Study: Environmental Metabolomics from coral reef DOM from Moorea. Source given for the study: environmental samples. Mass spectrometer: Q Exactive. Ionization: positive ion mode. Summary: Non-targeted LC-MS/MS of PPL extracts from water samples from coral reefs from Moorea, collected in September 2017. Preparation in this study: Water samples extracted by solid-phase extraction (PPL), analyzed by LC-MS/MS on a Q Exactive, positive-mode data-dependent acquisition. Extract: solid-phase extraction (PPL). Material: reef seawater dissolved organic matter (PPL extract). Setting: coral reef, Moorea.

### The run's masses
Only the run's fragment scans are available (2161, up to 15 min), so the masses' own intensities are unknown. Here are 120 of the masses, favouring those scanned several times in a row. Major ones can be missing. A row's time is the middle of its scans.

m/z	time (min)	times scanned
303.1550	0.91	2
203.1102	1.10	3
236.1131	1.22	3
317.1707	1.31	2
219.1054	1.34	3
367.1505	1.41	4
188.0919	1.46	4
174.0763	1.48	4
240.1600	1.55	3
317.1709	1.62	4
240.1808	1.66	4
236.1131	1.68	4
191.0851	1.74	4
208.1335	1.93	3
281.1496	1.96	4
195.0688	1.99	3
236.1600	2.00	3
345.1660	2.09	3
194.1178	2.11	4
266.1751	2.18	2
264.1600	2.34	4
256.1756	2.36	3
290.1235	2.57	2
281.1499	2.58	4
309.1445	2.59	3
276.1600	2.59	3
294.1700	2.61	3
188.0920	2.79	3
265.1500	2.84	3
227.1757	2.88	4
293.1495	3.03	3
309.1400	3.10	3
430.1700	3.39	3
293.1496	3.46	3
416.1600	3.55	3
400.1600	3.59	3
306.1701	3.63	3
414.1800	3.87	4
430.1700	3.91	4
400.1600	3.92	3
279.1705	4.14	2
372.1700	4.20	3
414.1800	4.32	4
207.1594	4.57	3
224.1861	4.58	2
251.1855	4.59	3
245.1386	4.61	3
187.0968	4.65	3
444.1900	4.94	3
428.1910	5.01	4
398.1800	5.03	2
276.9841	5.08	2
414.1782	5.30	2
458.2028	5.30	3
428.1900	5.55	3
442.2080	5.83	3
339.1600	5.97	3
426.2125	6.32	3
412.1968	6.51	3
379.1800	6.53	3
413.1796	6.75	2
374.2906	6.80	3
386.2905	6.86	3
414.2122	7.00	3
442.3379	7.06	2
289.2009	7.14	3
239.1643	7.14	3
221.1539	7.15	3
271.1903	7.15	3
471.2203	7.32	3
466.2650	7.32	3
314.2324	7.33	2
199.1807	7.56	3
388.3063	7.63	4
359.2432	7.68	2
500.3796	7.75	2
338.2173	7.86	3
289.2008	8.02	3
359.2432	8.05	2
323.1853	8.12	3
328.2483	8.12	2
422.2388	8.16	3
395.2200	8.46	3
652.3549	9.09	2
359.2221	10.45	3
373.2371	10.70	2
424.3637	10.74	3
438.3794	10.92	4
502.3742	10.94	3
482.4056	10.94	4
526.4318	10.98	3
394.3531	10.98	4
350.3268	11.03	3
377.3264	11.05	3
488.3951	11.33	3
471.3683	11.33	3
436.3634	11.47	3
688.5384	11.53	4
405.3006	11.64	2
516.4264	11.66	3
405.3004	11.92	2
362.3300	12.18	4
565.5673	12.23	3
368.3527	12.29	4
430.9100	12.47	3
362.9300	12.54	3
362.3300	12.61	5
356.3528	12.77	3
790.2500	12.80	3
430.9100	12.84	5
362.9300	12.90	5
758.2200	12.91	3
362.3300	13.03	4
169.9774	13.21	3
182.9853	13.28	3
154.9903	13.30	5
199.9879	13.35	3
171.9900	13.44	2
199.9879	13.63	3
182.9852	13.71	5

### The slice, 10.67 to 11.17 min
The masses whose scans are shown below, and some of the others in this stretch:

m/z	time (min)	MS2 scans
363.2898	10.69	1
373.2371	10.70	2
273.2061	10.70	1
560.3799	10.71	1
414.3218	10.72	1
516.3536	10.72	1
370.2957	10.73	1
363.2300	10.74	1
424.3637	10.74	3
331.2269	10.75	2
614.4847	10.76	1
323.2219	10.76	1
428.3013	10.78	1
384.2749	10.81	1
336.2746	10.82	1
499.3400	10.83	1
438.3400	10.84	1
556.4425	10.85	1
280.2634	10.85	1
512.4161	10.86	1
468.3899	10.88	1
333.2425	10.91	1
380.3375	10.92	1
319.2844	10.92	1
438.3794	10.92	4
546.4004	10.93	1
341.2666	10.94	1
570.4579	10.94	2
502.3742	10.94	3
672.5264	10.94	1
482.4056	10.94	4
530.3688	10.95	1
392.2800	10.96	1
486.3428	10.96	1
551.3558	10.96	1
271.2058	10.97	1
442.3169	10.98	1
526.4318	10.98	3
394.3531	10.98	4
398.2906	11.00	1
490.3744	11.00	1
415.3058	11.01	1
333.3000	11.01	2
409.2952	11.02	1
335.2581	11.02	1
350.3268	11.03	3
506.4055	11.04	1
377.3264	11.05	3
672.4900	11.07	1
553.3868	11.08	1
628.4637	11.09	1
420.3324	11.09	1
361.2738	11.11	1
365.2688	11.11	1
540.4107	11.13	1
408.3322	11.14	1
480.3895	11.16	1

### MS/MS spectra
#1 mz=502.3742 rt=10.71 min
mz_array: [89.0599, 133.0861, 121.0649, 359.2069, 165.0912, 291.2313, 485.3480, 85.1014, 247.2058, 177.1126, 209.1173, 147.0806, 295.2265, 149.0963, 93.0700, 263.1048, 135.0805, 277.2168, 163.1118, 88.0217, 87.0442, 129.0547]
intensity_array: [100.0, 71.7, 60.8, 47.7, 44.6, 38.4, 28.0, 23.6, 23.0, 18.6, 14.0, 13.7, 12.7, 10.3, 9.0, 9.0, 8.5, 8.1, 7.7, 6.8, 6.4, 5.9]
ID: Likely formula C27H48O7 ([M+NH4]+, ion C27H52NO7+).
Peaks:
- 85.1014 = C6H13+
- 87.0442 = C4H7O2+
- 93.0700 = C7H9+
- 121.0649 = C8H9O+
- 129.0547 = C6H9O3+
- 135.0805 = C9H11O+
- 147.0806 = C10H11O+
- 149.0963 = C10H13O+
- 163.1118 = C11H15O+
- 165.0912 = C10H13O2+
- 209.1173 = C12H17O3+
- 247.2058 = C17H27O+
- 295.2265 = C18H31O3+
- 359.2069 = C18H31O7+ loss of C9H21N
- 485.3480 = C27H49O7+ loss of NH3
Ranked candidates for C27H48O7 [M+NH4]+:
- CCCCCCC(C)(C)c1ccc(OCCOCCOCCOCCOCCOCCO)cc1, p=0.21
- CCCCCCCCCc1ccc(OCCOCCOCCOCCOCCOCCO)cc1, p=0.14
- something else, p=0.65

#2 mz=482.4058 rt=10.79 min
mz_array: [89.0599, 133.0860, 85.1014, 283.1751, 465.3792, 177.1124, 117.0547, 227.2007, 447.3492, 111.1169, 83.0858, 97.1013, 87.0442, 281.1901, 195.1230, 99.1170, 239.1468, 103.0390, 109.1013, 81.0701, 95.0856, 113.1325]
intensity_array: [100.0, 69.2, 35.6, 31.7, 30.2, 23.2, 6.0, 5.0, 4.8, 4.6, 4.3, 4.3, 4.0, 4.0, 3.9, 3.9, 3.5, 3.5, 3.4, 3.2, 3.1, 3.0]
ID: Likely formula C25H52O7 ([M+NH4]+, ion C25H56NO7+).
Peaks:
- 83.0858 = C6H11+
- 85.1014 = C6H13+
- 97.1013 = C7H13+
- 111.1169 = C8H15+
- 117.0547 = C5H9O3+
- 227.2007 = C14H27O2+
- 283.1751 = C12H27O7+ loss of C13H29N
- 465.3792 = C25H53O7+ loss of NH3

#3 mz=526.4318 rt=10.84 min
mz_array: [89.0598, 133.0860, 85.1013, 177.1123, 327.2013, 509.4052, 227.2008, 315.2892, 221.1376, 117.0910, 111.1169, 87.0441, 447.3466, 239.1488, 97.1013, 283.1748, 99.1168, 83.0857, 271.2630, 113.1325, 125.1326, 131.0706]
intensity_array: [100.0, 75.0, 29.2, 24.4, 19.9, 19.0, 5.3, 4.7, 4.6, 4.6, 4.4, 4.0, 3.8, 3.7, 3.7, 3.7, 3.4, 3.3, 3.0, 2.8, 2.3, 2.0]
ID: Likely formula C27H56O8 ([M+NH4]+, ion C27H60NO8+).
Peaks:
- 85.1013 = C6H13+
- 87.0441 = C4H7O2+
- 111.1169 = C8H15+
- 117.0910 = C6H13O2+
- 227.2008 = C14H27O2+
- 327.2013 = C14H31O8+ loss of C13H29N
- 509.4052 = C27H57O8+ loss of NH3
Ranked candidates for C27H56O8 [M+NH4]+:
- CCCCCCCCCCCCCOCCOCCOCCOCCOCCOCCOCCO, p=0.19
- CCCCCCCCCCCC(C)OCCOCCOCCOCCOCCOCCOCCO (in silico), p=0.10
- something else, p=0.71

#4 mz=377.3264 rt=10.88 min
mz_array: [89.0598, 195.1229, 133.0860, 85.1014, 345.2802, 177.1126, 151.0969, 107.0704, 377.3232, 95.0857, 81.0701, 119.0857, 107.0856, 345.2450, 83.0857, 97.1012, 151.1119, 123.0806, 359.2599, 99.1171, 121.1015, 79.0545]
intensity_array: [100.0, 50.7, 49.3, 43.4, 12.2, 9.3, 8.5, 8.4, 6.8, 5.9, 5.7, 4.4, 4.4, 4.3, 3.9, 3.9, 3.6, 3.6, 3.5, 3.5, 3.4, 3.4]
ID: [M+H]+ of C21H44O5; a weak lead is 2-[2-[2-(2-tridecoxyethoxy)ethoxy]ethoxy]ethanol, CCCCCCCCCCCCCOCCOCCOCCOCCO or something close to it. Likely class: Organooxygen compounds.
Peaks:
- 81.0701 = C6H9+
- 85.1014 = C6H13+
- 95.0857 = C7H11+
- 107.0704 = C4H11O3+
- 107.0856 = C8H11+
- 119.0857 = C9H11+
- 151.0969 = C6H15O4+
- 195.1229 = C8H19O5+ loss of C13H26
- 377.3232 = C21H45O5+ (precursor)

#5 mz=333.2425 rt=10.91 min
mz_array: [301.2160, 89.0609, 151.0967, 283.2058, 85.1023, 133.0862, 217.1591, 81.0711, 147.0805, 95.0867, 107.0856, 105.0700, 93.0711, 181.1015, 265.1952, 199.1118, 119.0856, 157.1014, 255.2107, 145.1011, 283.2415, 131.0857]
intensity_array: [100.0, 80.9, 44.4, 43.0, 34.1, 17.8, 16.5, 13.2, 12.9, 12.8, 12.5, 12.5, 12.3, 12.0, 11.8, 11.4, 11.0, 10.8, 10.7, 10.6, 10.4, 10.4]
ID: Ion formula probably C21H33O3+.
Peaks:
- 105.0700 = C8H9+
- 107.0856 = C8H11+
- 119.0856 = C9H11+
- 131.0857 = C10H11+
- 145.1011 = C11H13+ loss of C10H20O3
- 147.0805 = C10H11O+ loss of C11H22O2
- 157.1014 = C12H13+ loss of C9H20O3
- 181.1015 = C14H13+
- 217.1591 = C15H21O+ loss of C6H12O2
- 255.2107 = C19H27+ loss of C2H6O3
- 265.1952 = C20H25+
- 283.2058 = C20H27O+
- 301.2160 = C20H29O2+ loss of CH4O

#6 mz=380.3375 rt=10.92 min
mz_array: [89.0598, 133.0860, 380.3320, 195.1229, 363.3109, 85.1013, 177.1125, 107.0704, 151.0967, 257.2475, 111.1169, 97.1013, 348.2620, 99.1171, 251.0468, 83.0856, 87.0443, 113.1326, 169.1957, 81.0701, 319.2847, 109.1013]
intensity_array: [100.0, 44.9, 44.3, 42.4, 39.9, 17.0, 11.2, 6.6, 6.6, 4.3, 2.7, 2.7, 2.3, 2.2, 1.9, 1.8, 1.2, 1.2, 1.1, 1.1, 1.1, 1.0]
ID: [M+NH4]+ of C20H42O5; probably 3,6,9,12-Tetraoxatetracosan-1-ol, CCCCCCCCCCCCOCCOCCOCCOCCO or a near isomer.
Peaks:
- 85.1013 = C6H13+
- 107.0704 = C4H11O3+
- 151.0967 = C6H15O4+
- 195.1229 = C8H19O5+ loss of C12H27N
- 363.3109 = C20H43O5+ loss of NH3

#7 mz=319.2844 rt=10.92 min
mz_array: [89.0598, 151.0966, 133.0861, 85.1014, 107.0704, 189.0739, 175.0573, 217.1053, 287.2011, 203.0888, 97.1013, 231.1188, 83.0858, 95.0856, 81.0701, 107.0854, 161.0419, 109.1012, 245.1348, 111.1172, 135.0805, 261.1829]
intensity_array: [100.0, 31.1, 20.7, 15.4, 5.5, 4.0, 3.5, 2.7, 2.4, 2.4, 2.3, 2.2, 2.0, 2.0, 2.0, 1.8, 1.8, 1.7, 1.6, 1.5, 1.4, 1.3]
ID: [M+H]+ of C18H38O4. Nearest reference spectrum Triethylene Glycol Monododecyl Ether, C(CCCCCCC)CCCCOCCOCCOCCO; the fit is partial, so an isomer is as likely. Chain, branch and double-bond positions are not determined.
Peaks:
- 85.1014 = C6H13+
- 97.1013 = C7H13+
- 107.0704 = C4H11O3+
- 111.1172 = C8H15+
- 151.0966 = C6H15O4+ loss of C12H24

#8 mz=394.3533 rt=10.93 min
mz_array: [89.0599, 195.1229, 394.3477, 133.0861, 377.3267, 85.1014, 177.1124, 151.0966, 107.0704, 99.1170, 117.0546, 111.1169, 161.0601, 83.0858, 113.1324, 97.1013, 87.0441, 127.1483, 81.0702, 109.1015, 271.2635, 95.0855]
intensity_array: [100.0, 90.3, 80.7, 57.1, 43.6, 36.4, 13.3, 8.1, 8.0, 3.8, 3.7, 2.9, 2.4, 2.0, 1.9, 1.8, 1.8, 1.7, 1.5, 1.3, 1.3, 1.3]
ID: Comes out with scan 4, and together they fit one molecule, C21H44O5, as [M+H]+ there and [M+NH4]+ here. Going by this scan only: Losses from the precursor: NH3 to 377.3267. By mass alone: 151.0966 C6H15O4+, 133.0861 C6H13O3+, 107.0704 C4H11O3+, 89.0599 C4H9O2+, 85.1014 C6H13+. Commonly read as 133.0861 (polyethylene glycol unit), 89.0599 (polyethylene glycol unit), though other structures fit.

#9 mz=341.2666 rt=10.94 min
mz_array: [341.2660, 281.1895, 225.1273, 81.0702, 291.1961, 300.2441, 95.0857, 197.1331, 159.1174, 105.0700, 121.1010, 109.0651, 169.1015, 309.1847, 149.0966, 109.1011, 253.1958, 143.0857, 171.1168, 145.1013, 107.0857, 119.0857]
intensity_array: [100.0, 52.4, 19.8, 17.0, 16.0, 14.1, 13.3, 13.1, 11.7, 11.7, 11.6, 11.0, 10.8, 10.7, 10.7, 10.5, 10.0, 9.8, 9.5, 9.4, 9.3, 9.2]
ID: Elutes with scan 7, and together they fit one molecule, C18H38O4, as [M+H]+ there and [M+Na]+ here. The ion is then C18H38NaO4+.

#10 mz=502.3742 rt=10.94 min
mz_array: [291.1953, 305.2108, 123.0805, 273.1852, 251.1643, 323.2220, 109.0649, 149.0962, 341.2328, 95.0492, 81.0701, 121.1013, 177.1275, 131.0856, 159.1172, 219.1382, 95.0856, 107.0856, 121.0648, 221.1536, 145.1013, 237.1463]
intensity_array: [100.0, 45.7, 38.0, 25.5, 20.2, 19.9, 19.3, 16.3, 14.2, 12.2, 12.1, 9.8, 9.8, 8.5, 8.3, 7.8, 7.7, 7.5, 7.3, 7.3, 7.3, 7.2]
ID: Likely formula C27H48O7 ([M+NH4]+, ion C27H52NO7+). Some main peaks are unassigned, so the spectrum may be mixed.

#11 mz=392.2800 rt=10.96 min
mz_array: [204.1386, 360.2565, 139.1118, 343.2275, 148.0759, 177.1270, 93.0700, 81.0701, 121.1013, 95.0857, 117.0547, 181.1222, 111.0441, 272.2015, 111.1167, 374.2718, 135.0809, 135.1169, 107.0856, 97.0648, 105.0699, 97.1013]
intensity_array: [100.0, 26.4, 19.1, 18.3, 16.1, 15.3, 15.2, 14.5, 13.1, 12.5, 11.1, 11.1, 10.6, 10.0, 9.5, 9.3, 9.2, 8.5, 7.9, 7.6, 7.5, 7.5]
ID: Ion formula C23H38NO4+; adduct and structure open.
Peaks:
- 81.0701 = C6H9+
- 93.0700 = C7H9+
- 95.0857 = C7H11+
- 97.0648 = C6H9O+
- 97.1013 = C7H13+
- 105.0699 = C8H9+
- 107.0856 = C8H11+
- 111.0441 = C6H7O2+
- 111.1167 = C8H15+
- 117.0547 = C5H9O3+
- 121.1013 = C9H13+
- 135.0809 = C9H11O+
- 135.1169 = C10H15+
- 139.1118 = C9H15O+
- 148.0759 = C9H10NO+
- 177.1270 = C12H17O+
- 181.1222 = C11H17O2+
- 204.1386 = C13H18NO+ loss of C10H20O3
- 272.2015 = C18H26NO+ loss of C5H12O3
- 343.2275 = C22H31O3+

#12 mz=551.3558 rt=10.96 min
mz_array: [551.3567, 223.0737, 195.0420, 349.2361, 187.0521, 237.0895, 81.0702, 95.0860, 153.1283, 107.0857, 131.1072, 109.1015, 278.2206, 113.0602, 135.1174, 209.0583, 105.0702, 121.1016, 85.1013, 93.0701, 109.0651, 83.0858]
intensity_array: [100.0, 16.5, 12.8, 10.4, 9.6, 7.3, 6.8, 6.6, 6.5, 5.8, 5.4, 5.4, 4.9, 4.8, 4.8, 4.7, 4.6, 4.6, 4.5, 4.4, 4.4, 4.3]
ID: Likely formula C29H52O8 ([M+Na]+, ion C29H52NaO8+). Another ion of the same compound would help confirm this.
Peaks:
- 81.0702 = C6H9+
- 83.0858 = C6H11+
- 85.1013 = C6H13+
- 93.0701 = C7H9+
- 95.0860 = C7H11+
- 105.0702 = C8H9+
- 107.0857 = C8H11+
- 109.0651 = C7H9O+
- 109.1015 = C8H13+
- 113.0602 = C6H9O2+
- 121.1016 = C9H13+
- 131.1072 = C7H15O2+
- 135.1174 = C10H15+
- 153.1283 = C10H17O+
- 349.2361 = C19H34NaO4+
- 551.3567 = C29H52NaO8+ (precursor)

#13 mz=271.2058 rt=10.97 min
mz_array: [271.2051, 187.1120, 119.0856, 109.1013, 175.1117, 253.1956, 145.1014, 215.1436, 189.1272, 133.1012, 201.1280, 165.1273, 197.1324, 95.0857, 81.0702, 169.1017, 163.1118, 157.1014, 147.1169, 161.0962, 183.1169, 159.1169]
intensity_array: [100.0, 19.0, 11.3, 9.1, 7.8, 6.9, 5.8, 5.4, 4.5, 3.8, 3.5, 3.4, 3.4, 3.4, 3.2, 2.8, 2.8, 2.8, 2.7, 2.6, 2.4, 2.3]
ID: Ion formula C19H27O+; adduct and structure open.
Peaks:
- 81.0702 = C6H9+ loss of C13H18O
- 95.0857 = C7H11+ loss of C12H16O
- 109.1013 = C8H13+ loss of C11H14O
- 119.0856 = C9H11+ loss of C10H16O
- 133.1012 = C10H13+ loss of C9H14O
- 145.1014 = C11H13+ loss of C8H14O
- 147.1169 = C11H15+ loss of C8H12O
- 157.1014 = C12H13+ loss of C7H14O
- 159.1169 = C12H15+ loss of C7H12O
- 161.0962 = C11H13O+ loss of C8H14
- 163.1118 = C11H15O+ loss of C8H12
- 165.1273 = C11H17O+ loss of C8H10
- 169.1017 = C13H13+ loss of C6H14O
- 175.1117 = C12H15O+ loss of C7H12
- 183.1169 = C14H15+ loss of C5H12O
- 187.1120 = C13H15O+ loss of C6H12
- 189.1272 = C13H17O+ loss of C6H10
- 197.1324 = C15H17+ loss of C4H10O
- 201.1280 = C14H17O+ loss of C5H10
- 215.1436 = C15H19O+ loss of C4H8
- 253.1956 = C19H25+ loss of H2O
- 271.2051 = C19H27O+ (precursor)

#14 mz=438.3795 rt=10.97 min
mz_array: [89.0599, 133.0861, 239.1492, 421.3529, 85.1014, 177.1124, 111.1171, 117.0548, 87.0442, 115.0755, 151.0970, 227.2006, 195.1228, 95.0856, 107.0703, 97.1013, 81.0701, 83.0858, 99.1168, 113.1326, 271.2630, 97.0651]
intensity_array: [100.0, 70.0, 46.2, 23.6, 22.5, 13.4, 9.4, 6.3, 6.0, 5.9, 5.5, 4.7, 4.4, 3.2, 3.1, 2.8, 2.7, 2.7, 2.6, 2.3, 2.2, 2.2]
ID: Likely formula C23H48O6 ([M+NH4]+, ion C23H52NO6+).
Peaks:
- 85.1014 = C6H13+
- 87.0442 = C4H7O2+
- 111.1171 = C8H15+
- 115.0755 = C6H11O2+
- 117.0548 = C5H9O3+
- 151.0970 = C6H15O4+
- 195.1228 = C8H19O5+
- 227.2006 = C14H27O2+
- 239.1492 = C10H23O6+ loss of C13H29N
- 421.3529 = C23H49O6+ loss of NH3

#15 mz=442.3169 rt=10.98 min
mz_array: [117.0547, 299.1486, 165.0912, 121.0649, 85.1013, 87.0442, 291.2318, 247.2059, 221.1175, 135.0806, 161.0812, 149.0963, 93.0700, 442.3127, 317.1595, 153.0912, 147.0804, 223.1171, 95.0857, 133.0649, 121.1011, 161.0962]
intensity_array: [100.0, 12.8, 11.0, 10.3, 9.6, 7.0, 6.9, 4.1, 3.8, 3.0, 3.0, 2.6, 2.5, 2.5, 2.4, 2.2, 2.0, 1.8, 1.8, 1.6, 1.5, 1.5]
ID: Likely formula C24H40O6 ([M+NH4]+, ion C24H44NO6+). Likely class: Phenol ethers.
Peaks:
- 85.1013 = C6H13+
- 87.0442 = C4H7O2+
- 117.0547 = C5H9O3+
- 121.0649 = C8H9O+
- 165.0912 = C10H13O2+
- 247.2059 = C17H27O+ loss of C7H17NO5
- 291.2318 = C19H31O2+ loss of C5H13NO4
- 299.1486 = C15H23O6+ loss of C9H21N
- 442.3127 = C24H44NO6+ (precursor)
Ranked candidates for C24H40O6 [M+NH4]+:
- CCCCCCCCCc1ccc(OCCOCCOCCOCC(=O)OC)cc1, p=0.43
- CCCCCCC(C)(C)c1ccc(OCCOCCOCCOCC(=O)OC)cc1 (in silico), p=0.04
- something else, p=0.53

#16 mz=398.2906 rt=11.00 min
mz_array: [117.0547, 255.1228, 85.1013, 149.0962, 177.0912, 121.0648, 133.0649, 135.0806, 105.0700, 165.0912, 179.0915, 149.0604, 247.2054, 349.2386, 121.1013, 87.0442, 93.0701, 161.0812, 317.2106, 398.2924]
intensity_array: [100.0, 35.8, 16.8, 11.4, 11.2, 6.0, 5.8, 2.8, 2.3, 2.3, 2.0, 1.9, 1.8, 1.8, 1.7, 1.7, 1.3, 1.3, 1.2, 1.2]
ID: Ion formula C22H40NO5+; adduct and structure open.
Peaks:
- 85.1013 = C6H13+
- 117.0547 = C5H9O3+
- 121.0648 = C8H9O+
- 133.0649 = C9H9O+
- 149.0962 = C10H13O+
- 177.0912 = C11H13O2+
- 255.1228 = C13H19O5+ loss of C9H21N
- 398.2924 = C22H40NO5+ (precursor)

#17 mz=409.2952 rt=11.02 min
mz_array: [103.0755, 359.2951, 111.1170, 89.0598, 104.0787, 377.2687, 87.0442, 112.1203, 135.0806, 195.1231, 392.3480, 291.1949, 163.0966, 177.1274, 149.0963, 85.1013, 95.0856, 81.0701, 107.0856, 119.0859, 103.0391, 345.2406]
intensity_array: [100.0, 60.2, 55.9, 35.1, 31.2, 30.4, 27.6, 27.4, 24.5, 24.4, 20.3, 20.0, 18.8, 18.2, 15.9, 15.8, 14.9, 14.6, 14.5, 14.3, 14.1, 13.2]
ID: Likely formula C24H40O5 ([M+H]+, ion C24H41O5+).
Peaks:
- 81.0701 = C6H9+
- 85.1013 = C6H13+
- 87.0442 = C4H7O2+
- 95.0856 = C7H11+
- 103.0391 = C4H7O3+
- 103.0755 = C5H11O2+
- 107.0856 = C8H11+
- 111.1170 = C8H15+
- 119.0859 = C9H11+
- 135.0806 = C9H11O+
- 149.0963 = C10H13O+
- 163.0966 = C7H15O4+
- 177.1274 = C12H17O+
- 195.1231 = C8H19O5+
- 291.1949 = C18H27O3+ loss of C6H14O2
- 377.2687 = C23H37O4+ loss of CH4O

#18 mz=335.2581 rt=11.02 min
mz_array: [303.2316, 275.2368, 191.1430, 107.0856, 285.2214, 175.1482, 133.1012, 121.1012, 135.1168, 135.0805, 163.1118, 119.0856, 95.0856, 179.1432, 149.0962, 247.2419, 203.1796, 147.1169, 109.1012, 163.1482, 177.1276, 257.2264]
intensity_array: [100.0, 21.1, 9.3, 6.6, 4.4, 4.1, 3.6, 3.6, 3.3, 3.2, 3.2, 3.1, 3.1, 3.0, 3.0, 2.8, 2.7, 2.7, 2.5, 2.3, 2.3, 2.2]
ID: Likely formula C21H34O3 ([M+H]+, ion C21H35O3+).
Peaks:
- 107.0856 = C8H11+
- 175.1482 = C13H19+ loss of C8H16O3
- 191.1430 = C13H19O+ loss of C8H16O2
- 275.2368 = C19H31O+ loss of C2H4O2
- 285.2214 = C20H29O+
- 303.2316 = C20H31O2+ loss of CH4O

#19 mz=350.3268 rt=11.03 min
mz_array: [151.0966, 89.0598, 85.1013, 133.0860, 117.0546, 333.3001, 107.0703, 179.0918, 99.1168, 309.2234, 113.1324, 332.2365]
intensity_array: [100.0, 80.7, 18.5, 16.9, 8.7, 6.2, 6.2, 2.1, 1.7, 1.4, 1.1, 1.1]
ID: [M+NH4]+ of C19H40O4; a weak lead is 2-[2-(2-tridecoxyethoxy)ethoxy]ethanol, CCCCCCCCCCCCCOCCOCCOCCO or something close to it.
Peaks:
- 85.1013 = C6H13+
- 107.0703 = C4H11O3+
- 117.0546 = C5H9O3+
- 151.0966 = C6H15O4+ loss of C13H29N
- 333.3001 = C19H41O4+ loss of NH3

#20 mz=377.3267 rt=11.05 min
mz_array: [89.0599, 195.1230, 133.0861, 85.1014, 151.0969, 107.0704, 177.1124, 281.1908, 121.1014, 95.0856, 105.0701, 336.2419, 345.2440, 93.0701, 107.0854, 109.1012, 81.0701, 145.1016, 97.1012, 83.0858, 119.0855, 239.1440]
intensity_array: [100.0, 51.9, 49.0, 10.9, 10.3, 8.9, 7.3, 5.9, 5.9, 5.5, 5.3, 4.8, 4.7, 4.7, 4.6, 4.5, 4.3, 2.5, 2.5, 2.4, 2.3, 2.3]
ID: [M+H]+ of C21H44O5; a weak lead is 2-[2-[2-(2-tridecoxyethoxy)ethoxy]ethoxy]ethanol, CCCCCCCCCCCCCOCCOCCOCCOCCO or something close to it.
Peaks:
- 81.0701 = C6H9+
- 85.1014 = C6H13+
- 93.0701 = C7H9+
- 95.0856 = C7H11+
- 105.0701 = C8H9+
- 107.0704 = C4H11O3+
- 107.0854 = C8H11+
- 109.1012 = C8H13+
- 121.1014 = C9H13+
- 151.0969 = C6H15O4+
- 195.1230 = C8H19O5+ loss of C13H26

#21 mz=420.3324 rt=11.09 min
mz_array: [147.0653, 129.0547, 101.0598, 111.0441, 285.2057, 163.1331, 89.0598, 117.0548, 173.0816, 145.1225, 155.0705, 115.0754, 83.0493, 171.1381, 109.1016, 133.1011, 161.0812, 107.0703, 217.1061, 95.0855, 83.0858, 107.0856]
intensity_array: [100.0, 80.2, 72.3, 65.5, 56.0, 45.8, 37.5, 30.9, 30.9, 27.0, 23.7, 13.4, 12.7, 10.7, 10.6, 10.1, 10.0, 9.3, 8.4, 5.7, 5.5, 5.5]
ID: Likely formula C22H42O6 ([M+NH4]+, ion C22H46NO6+).
Peaks:
- 83.0493 = C5H7O+
- 83.0858 = C6H11+
- 95.0855 = C7H11+
- 101.0598 = C5H9O2+
- 107.0703 = C4H11O3+
- 107.0856 = C8H11+
- 109.1016 = C8H13+
- 111.0441 = C6H7O2+
- 115.0754 = C6H11O2+
- 117.0548 = C5H9O3+
- 129.0547 = C6H9O3+
- 133.1011 = C10H13+
- 145.1225 = C8H17O2+
- 147.0653 = C6H11O4+
- 155.0705 = C8H11O3+
- 161.0812 = C7H13O4+
- 163.1331 = C8H19O3+
- 171.1381 = C10H19O2+
- 173.0816 = C8H13O4+
Ranked candidates for C22H42O6 [M+NH4]+:
- CCCCCCCCOC(=O)CCCCC(=O)OCCOCCOCCCC (in silico), p=0.13
- CCCCOCCOCCOC(=O)CCCCC(=O)OCC(CC)CCCC, p=0.04
- something else, p=0.83

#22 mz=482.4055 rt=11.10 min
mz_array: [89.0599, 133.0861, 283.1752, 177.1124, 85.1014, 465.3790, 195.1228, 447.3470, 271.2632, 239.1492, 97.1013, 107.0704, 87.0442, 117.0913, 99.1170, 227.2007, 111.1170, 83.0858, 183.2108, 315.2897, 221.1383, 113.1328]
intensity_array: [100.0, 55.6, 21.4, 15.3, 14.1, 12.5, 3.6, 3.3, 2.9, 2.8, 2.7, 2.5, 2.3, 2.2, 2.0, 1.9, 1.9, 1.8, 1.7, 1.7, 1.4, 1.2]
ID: Likely formula C25H52O7 ([M+NH4]+, ion C25H56NO7+). Likely class: Organooxygen compounds.
Peaks:
- 85.1014 = C6H13+
- 283.1752 = C12H27O7+ loss of C13H29N
- 465.3790 = C25H53O7+ loss of NH3
Ranked candidates for C25H52O7 [M+NH4]+:
- CCCCCCCCCCCCCOCCOCCOCCOCCOCCOCCO, p=0.27
- CCCCCCCCCCCC(C)OCCOCCOCCOCCOCCOCCO (in silico), p=0.08
- something else, p=0.65

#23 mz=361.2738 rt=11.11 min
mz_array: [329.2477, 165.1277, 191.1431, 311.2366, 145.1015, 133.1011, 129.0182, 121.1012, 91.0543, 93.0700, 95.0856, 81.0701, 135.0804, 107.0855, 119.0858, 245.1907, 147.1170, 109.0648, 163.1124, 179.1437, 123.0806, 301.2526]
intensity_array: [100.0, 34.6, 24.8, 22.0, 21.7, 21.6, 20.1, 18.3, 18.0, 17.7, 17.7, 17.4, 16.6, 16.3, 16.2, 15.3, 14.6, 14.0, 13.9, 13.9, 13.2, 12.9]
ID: Ion formula C23H37O3+; adduct and structure open.
Peaks:
- 81.0701 = C6H9+
- 91.0543 = C7H7+
- 93.0700 = C7H9+
- 95.0856 = C7H11+
- 107.0855 = C8H11+
- 109.0648 = C7H9O+
- 119.0858 = C9H11+
- 121.1012 = C9H13+
- 123.0806 = C8H11O+
- 133.1011 = C10H13+
- 135.0804 = C9H11O+
- 145.1015 = C11H13+
- 147.1170 = C11H15+
- 163.1124 = C11H15O+ loss of C12H22O2
- 165.1277 = C11H17O+ loss of C12H20O2
- 179.1437 = C12H19O+ loss of C11H18O2
- 191.1431 = C13H19O+ loss of C10H18O2
- 245.1907 = C17H25O+ loss of C6H12O2
- 301.2526 = C21H33O+ loss of C2H4O2
- 311.2366 = C22H31O+
- 329.2477 = C22H33O2+ loss of CH4O

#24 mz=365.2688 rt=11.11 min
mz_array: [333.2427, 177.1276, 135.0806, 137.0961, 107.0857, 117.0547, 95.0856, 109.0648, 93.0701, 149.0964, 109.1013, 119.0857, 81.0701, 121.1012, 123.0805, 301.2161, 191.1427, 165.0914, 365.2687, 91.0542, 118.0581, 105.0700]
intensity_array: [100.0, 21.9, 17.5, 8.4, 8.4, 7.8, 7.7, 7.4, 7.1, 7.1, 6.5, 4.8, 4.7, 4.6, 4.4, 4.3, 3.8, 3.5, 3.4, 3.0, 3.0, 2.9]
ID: Ion formula C22H37O4+; adduct and structure open.
Peaks:
- 81.0701 = C6H9+
- 93.0701 = C7H9+
- 95.0856 = C7H11+
- 107.0857 = C8H11+
- 109.0648 = C7H9O+
- 109.1013 = C8H13+
- 117.0547 = C5H9O3+
- 119.0857 = C9H11+
- 121.1012 = C9H13+
- 123.0805 = C8H11O+
- 135.0806 = C9H11O+
- 137.0961 = C9H13O+
- 149.0964 = C10H13O+
- 177.1276 = C12H17O+ loss of C10H20O3
- 301.2161 = C20H29O2+
- 333.2427 = C21H33O3+ loss of CH4O
- 365.2687 = C22H37O4+ (precursor)

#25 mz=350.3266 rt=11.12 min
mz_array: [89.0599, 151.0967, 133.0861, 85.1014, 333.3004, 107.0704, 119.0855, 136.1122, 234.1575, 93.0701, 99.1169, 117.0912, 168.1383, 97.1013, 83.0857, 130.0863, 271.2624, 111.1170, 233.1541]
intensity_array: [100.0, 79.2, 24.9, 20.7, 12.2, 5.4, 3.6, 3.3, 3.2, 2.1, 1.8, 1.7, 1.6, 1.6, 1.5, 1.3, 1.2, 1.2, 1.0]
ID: [M+NH4]+ of C19H40O4; a weak lead is 2-[2-(2-tridecoxyethoxy)ethoxy]ethanol, CCCCCCCCCCCCCOCCOCCOCCO or something close to it.
Peaks:
- 85.1014 = C6H13+
- 107.0704 = C4H11O3+
- 151.0967 = C6H15O4+ loss of C13H29N
- 333.3004 = C19H41O4+ loss of NH3

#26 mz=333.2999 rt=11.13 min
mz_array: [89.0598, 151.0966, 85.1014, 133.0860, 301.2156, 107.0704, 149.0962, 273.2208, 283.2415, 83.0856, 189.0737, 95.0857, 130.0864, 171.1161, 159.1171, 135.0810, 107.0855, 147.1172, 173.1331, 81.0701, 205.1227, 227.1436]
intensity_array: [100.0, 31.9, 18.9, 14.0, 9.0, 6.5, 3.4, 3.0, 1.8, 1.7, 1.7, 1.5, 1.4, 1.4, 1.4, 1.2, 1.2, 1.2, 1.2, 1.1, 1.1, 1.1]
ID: Comes out with scan 19, and together they fit one molecule, C19H40O4, as [M+NH4]+ there and [M+H]+ here. [M+H]+ of C19H40O4; a weak lead is 2-[2-(2-tridecoxyethoxy)ethoxy]ethanol, CCCCCCCCCCCCCOCCOCCOCCO or something close to it.
Peaks:
- 85.1014 = C6H13+
- 107.0704 = C4H11O3+
- 151.0966 = C6H15O4+ loss of C13H26

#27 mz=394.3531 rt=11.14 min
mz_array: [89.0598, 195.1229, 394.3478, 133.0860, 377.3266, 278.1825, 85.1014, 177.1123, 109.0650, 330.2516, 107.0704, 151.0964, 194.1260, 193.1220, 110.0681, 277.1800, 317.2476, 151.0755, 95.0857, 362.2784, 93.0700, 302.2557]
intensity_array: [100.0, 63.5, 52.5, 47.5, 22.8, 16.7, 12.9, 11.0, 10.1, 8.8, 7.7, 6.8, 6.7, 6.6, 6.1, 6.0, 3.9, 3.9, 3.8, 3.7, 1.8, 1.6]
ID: This mass peaks at the same time as that of scan 4, and together they fit one molecule, C21H44O5, as [M+H]+ there and [M+NH4]+ here. Without that clue: Losses from the precursor: NH3 to 377.3266. By mass alone: 151.0964 C6H15O4+, 133.0860 C6H13O3+, 109.0650 C7H9O+, 107.0704 C4H11O3+, 89.0598 C4H9O2+, 85.1014 C6H13+. Commonly read as 133.0860 (polyethylene glycol unit), 89.0598 (polyethylene glycol unit), though other structures fit.

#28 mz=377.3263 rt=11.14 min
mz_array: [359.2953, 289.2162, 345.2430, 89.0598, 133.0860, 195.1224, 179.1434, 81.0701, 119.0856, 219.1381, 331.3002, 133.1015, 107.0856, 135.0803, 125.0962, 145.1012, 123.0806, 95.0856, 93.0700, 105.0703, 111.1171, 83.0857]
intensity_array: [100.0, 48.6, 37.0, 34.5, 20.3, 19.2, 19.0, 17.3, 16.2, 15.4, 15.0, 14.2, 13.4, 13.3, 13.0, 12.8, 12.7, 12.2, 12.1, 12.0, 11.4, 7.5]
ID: Likely formula C21H44O5 ([M+H]+, ion C21H45O5+). Likely class: Organooxygen compounds. This scan alone may not settle the call.
Peaks:
- 81.0701 = C6H9+
- 83.0857 = C6H11+
- 93.0700 = C7H9+
- 95.0856 = C7H11+
- 105.0703 = C8H9+
- 107.0856 = C8H11+
- 111.1171 = C8H15+
- 119.0856 = C9H11+
- 123.0806 = C8H11O+
- 125.0962 = C8H13O+
- 133.1015 = C10H13+
- 135.0803 = C9H11O+
- 145.1012 = C11H13+
- 179.1434 = C12H19O+
- 195.1224 = C8H19O5+ loss of C13H26

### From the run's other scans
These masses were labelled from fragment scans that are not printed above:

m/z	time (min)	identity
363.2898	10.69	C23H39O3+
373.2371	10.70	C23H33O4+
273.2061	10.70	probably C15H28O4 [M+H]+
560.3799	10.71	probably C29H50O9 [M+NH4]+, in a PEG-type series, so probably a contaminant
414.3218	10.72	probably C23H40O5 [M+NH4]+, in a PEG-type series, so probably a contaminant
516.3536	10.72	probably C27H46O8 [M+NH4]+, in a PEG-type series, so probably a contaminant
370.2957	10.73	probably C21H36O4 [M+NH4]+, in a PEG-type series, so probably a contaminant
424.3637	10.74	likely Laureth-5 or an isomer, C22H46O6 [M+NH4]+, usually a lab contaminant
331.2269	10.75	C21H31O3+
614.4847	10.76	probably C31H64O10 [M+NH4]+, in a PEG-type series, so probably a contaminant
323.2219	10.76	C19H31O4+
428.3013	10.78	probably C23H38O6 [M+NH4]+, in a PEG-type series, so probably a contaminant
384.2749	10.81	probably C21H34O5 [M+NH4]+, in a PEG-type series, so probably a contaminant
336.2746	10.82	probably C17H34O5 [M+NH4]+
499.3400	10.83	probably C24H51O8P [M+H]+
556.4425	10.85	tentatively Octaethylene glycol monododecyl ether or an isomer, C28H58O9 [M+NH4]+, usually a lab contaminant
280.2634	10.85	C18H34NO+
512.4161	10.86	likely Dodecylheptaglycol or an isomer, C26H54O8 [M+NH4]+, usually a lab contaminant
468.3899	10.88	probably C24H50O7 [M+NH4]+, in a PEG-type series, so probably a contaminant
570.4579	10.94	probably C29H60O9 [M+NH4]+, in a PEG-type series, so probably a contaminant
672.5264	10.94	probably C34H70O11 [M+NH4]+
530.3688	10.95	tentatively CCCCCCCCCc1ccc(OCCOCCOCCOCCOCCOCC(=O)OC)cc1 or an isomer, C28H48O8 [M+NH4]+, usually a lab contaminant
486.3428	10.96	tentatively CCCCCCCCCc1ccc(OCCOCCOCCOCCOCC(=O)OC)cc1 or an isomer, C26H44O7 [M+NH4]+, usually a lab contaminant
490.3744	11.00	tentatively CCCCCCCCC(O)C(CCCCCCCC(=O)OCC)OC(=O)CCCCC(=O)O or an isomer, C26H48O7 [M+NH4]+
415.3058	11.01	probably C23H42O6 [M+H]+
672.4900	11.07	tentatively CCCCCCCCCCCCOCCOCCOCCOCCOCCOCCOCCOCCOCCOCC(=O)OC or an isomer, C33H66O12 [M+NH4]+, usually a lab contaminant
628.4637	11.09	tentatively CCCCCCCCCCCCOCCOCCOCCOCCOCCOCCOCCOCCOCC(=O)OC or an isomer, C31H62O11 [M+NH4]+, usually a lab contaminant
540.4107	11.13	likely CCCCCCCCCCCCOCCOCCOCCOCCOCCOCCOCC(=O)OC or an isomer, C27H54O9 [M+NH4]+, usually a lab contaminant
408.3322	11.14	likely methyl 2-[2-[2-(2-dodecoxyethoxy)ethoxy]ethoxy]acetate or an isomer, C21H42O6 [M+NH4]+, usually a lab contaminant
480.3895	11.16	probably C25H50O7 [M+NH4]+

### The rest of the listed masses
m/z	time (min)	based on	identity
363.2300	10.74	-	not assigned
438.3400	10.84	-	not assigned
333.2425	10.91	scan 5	tentatively C21H33O3+
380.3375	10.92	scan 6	likely 3,6,9,12-Tetraoxatetracosan-1-ol or an isomer, C20H42O5 [M+NH4]+, usually a lab contaminant
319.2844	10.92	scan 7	tentatively Triethylene Glycol Monododecyl Ether or an isomer, C18H38O4 [M+H]+, usually a lab contaminant
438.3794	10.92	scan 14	probably C23H48O6 [M+NH4]+, in a PEG-type series, so probably a contaminant
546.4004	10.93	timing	probably [M+NH4]+ of the molecule that gives 551.3558 (C29H52O8)
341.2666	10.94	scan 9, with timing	probably [M+Na]+ of the molecule that gives 319.2844 (tentatively Triethylene Glycol Monododecyl Ether or an isomer), usually a lab contaminant
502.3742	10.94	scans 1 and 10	probably C27H48O7 [M+NH4]+, in a PEG-type series, so probably a contaminant
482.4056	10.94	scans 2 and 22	probably C25H52O7 [M+NH4]+, in a PEG-type series, so probably a contaminant
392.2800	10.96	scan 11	C23H38NO4+
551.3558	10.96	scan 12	probably C29H52O8 [M+Na]+
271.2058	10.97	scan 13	C19H27O+
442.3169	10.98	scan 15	probably C24H40O6 [M+NH4]+
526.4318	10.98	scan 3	probably C27H56O8 [M+NH4]+, in a PEG-type series, so probably a contaminant
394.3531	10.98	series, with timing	probably [M+NH4]+ of the molecule that gives 377.3264 (C21H44O5), usually a lab contaminant
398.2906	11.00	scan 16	C22H40NO5+
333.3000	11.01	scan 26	tentatively 2-[2-(2-tridecoxyethoxy)ethoxy]ethanol or an isomer, C19H40O4 [M+H]+, usually a lab contaminant
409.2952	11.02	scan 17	probably C24H40O5 [M+H]+
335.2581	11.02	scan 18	probably C21H34O3 [M+H]+
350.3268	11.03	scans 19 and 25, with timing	probably [M+NH4]+ of the molecule that gives 333.3000 (tentatively 2-[2-(2-tridecoxyethoxy)ethoxy]ethanol or an isomer), usually a lab contaminant
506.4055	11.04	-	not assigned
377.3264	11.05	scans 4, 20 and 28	tentatively 2-[2-[2-(2-tridecoxyethoxy)ethoxy]ethoxy]ethanol or an isomer, C21H44O5 [M+H]+, usually a lab contaminant
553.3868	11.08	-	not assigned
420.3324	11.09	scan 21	probably C22H42O6 [M+NH4]+
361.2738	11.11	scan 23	C23H37O3+
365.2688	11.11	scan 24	C22H37O4+

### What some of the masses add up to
- At 10.92 min, 2 masses probably come from one molecule, tentatively Triethylene Glycol Monododecyl Ether or an isomer (C18H38O4), usually a lab contaminant: 319.2844 [M+H]+ and 341.2666 [M+Na]+.
- At 10.96 min, 2 masses probably come from one molecule, C29H52O8: 551.3558 [M+Na]+ and 546.4004 [M+NH4]+.
- At 11.01 min, 2 masses probably come from one molecule, tentatively 2-[2-(2-tridecoxyethoxy)ethoxy]ethanol or an isomer (C19H40O4), usually a lab contaminant: 333.3000 [M+H]+ and 350.3268 [M+NH4]+.
- At 11.05 min, 2 masses probably come from one molecule, tentatively 2-[2-[2-(2-tridecoxyethoxy)ethoxy]ethoxy]ethanol or an isomer (C21H44O5), usually a lab contaminant: 377.3264 [M+H]+ and 394.3531 [M+NH4]+.